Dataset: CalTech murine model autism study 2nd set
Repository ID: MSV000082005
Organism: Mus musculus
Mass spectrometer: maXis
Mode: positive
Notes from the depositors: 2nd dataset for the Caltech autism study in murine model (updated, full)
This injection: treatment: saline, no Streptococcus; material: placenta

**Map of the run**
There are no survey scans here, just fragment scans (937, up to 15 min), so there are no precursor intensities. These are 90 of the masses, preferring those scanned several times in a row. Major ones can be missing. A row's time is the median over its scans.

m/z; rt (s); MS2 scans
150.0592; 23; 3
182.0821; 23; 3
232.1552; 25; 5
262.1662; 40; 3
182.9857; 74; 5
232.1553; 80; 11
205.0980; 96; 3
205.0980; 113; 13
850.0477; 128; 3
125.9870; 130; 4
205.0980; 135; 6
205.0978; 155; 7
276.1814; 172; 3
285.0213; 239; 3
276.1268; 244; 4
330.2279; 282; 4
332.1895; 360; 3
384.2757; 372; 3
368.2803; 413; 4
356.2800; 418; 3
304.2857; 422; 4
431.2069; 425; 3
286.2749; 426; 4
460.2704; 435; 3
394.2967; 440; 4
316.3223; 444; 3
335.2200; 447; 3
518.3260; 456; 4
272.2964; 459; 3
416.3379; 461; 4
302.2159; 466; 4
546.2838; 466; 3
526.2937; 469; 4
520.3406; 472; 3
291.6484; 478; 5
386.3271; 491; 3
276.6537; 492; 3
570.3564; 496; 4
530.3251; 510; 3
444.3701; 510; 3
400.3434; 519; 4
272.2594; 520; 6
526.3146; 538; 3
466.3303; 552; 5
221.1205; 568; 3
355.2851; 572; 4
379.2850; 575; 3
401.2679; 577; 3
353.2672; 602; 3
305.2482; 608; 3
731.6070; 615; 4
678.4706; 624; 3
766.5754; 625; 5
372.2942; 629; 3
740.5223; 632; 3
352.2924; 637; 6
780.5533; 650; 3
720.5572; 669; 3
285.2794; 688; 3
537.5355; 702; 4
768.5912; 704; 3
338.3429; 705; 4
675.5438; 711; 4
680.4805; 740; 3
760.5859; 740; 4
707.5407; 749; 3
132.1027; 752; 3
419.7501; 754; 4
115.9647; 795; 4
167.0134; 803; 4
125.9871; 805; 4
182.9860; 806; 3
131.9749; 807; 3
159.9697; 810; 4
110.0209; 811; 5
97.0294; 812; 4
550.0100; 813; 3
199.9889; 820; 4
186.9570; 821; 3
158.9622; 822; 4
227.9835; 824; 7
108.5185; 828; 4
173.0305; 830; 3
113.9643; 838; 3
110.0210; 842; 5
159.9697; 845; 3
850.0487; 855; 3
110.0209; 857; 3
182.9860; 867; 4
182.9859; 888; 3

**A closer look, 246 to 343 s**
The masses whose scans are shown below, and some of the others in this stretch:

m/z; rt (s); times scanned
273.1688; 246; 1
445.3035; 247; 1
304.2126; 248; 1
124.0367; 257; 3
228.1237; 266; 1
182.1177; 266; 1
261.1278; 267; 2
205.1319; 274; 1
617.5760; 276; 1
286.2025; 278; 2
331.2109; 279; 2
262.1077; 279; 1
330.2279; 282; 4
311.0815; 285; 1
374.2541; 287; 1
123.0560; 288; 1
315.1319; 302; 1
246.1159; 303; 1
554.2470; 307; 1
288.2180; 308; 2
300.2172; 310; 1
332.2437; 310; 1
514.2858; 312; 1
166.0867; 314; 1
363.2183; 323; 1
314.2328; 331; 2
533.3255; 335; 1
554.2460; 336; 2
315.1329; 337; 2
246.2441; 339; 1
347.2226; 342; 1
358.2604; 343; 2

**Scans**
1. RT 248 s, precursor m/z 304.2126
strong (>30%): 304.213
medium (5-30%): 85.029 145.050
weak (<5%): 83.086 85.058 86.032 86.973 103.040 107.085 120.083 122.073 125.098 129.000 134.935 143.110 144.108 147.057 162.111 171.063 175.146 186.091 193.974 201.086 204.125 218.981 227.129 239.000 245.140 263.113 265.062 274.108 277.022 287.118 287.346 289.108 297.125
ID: The ion is C15H30NO5+. (p = 0.96). Likely class: Fatty Acyls.
Peaks: 83.086 = C6H11+; 85.029 = C4H5O2+; 103.040 = C4H7O3+; 145.050 = C6H9O4+; 204.125 = C9H18NO4+; 227.129 = C12H19O4+; 245.140 = C12H21O5+ (loss of C3H9N); 304.213 = C15H30NO5+ precursor

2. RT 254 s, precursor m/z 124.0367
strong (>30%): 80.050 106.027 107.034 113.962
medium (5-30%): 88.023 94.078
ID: Mass differences fit H2O to 106.027. Small ions: 107.034 C3H7O4+. No confident formula. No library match.

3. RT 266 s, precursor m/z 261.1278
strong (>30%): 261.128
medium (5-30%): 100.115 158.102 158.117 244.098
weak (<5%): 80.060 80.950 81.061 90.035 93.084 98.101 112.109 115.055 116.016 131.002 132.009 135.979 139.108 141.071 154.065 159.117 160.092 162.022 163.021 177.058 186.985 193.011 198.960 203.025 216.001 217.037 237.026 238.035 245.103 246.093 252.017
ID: Ion formula probably C11H21N2O3S+. A better scan would help confirm this.

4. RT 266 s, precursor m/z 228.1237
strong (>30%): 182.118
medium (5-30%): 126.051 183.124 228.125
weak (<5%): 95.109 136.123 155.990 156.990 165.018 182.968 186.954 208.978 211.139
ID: Likely formula C11H17NO4 ([M+H]+, ion C11H18NO4+). (p = 0.71). Likely class: Carboxylic acids and derivatives.
Peaks: 182.118 = C10H16NO2+ (loss of CH2O2); 228.125 = C11H18NO4+ precursor

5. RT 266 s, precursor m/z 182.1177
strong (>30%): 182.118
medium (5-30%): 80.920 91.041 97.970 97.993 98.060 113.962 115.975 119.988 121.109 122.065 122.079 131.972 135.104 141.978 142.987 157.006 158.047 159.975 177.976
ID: Ion formula probably C10H16NO2+. A better scan would help confirm this. Some main peaks are unassigned, so the spectrum may be mixed.

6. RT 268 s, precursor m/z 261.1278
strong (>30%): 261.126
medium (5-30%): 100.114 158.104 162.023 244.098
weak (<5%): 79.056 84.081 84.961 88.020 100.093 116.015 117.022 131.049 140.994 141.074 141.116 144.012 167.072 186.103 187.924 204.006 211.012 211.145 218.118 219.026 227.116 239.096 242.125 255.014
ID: Small ions: 84.081 C5H10N+. No confident formula. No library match.

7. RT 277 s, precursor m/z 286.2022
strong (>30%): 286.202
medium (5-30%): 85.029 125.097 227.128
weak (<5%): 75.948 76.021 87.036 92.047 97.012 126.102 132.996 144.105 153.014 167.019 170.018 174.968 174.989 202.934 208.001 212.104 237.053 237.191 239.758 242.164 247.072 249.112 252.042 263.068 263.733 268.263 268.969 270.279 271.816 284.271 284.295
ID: The ion is C15H28NO4+.

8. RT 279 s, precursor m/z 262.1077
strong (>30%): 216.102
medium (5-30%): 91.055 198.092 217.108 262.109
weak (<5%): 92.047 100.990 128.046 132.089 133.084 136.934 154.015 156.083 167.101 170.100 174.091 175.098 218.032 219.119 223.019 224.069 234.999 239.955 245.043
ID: The ion is C14H16NO4+.

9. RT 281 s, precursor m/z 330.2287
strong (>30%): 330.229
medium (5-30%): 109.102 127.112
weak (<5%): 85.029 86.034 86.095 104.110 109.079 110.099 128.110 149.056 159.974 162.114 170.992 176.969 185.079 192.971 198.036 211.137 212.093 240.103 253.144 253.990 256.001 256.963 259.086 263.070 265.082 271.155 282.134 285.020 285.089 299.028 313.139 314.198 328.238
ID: Likely formula C17H31NO5 ([M+H]+, ion C17H32NO5+). (p = 0.76).
Peaks: 85.029 = C4H5O2+; 109.102 = C8H13+; 127.112 = C8H15O+; 162.114 = C7H16NO3+; 253.144 = C14H21O4+; 271.155 = C14H23O5+ (loss of C3H9N); 314.198 = C16H28NO5+ (loss of CH4); 330.229 = C17H32NO5+ precursor

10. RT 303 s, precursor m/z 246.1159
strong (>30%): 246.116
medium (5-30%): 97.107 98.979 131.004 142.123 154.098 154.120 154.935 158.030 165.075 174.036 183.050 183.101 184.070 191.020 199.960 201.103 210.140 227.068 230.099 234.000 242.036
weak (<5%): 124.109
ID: Mass differences fit HCl to 210.140. Small ions: 142.123 C8H16NO+. No confident formula. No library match.

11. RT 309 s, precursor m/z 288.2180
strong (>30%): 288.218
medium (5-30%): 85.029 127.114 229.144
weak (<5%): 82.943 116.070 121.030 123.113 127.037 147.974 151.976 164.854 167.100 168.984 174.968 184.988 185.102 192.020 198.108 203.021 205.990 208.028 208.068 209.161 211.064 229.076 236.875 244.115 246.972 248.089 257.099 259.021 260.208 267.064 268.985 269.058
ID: The ion is C15H30NO4+. (p = 1.00). Likely class: Fatty Acyls.
Peaks: 85.029 = C4H5O2+; 116.070 = C5H10NO2+; 229.144 = C12H21O4+ (loss of C3H9N); 288.218 = C15H30NO4+ precursor

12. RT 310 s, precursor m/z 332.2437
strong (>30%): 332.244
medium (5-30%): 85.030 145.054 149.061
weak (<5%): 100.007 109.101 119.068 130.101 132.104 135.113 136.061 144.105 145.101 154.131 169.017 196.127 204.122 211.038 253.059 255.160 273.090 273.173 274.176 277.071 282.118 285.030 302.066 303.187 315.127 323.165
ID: The ion is C17H34NO5+. A better scan would help confirm this.

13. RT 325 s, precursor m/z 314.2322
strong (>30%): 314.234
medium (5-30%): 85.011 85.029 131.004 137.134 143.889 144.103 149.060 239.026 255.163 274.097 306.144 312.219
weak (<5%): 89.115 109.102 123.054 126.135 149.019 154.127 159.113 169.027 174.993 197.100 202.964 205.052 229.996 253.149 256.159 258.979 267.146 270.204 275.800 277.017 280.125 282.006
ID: Ion formula probably C17H32NO4+. A better scan would help confirm this.

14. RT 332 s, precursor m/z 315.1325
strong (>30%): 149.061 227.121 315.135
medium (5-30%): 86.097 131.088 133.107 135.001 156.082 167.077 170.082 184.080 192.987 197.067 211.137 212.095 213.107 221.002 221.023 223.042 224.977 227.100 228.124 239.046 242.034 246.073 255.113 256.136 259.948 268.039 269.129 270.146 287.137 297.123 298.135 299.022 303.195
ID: Ion formula probably C15H20N2NaO4+.

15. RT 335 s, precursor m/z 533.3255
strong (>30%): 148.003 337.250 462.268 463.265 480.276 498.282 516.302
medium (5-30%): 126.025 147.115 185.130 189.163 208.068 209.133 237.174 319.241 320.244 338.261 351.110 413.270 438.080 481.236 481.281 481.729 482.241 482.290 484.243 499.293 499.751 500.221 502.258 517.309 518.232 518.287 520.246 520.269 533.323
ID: Tentatively Taurocholic acid, CC(CCC(=O)NCCS(=O)(=O)O)C1CCC2C3C(O)CC4CC(O)CCC4(C)C3CC(O)C12C or a related isomer (C26H45NO7S, [M+NH4]+). (p = 0.58). Likely class: Steroids and steroid derivatives.
Peaks: 126.025 = C5H6N2S+•; 185.130 = C9H17N2O2+; 208.068 = C10H12N2OS+•; 237.174 = C14H23NO2+•; 319.241 = C19H31N2O2+; 320.244 = C16H34NO5+; 337.250 = C19H33N2O3+; 338.261 = C24H34O+•; 413.270 = C18H41N2O6S+; 462.268 = C26H40NO4S+; 463.265 = C25H39N2O4S+; 516.302 = C26H46NO7S+ (loss of NH3); 517.309 = C26H47NO7S+•; 533.323 = C26H49N2O7S+ precursor

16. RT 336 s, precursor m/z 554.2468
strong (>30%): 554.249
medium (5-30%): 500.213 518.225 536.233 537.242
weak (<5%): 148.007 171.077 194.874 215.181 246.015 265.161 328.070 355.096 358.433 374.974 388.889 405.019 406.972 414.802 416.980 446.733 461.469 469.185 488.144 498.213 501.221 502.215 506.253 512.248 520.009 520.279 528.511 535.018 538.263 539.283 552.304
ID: Mass differences fit 2 H2O to 518.225. Small ions: 171.077 C7H11N2O3+. No confident formula. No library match.

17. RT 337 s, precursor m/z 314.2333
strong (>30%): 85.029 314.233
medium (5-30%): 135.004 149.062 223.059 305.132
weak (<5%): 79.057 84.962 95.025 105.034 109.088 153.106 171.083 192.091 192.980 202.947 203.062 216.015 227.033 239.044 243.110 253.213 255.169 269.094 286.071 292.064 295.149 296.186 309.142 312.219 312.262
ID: Ion formula probably C17H32NO4+.

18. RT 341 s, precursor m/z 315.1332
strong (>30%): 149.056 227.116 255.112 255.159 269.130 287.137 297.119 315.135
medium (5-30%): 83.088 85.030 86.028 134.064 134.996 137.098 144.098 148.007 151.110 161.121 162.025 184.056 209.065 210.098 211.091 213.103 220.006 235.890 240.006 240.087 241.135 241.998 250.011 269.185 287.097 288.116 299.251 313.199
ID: Ion formula probably C17H19N2O4+. A better scan would help confirm this.

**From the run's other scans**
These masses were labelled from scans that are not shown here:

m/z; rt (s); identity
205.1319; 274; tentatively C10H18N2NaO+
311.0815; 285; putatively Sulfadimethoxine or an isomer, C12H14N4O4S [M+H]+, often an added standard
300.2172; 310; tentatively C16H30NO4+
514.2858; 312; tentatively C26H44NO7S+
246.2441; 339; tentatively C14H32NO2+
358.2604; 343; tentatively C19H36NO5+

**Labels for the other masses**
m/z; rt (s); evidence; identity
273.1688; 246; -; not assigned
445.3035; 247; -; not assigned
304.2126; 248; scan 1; C15H30NO5+
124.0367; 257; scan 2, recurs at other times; not assigned (perhaps background, or a peak's tail)
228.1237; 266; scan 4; probably C11H17NO4 [M+H]+
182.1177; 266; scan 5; tentatively C10H16NO2+ (the spectrum may be mixed)
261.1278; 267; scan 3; tentatively C11H21N2O3S+
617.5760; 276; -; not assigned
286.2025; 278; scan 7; probably C15H28NO4+
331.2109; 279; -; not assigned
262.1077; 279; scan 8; probably C14H16NO4+
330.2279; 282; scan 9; probably C17H31NO5 [M+H]+
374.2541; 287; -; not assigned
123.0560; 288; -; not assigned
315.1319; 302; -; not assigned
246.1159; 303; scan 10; not assigned
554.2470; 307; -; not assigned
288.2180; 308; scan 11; C15H30NO4+
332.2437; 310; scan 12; probably C17H34NO5+
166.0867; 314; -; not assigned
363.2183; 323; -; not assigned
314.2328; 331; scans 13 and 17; tentatively C17H32NO4+
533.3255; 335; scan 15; tentatively Taurocholic acid or an isomer, C26H45NO7S [M+NH4]+
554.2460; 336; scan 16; not assigned
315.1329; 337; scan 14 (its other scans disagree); tentatively C15H20N2NaO4+
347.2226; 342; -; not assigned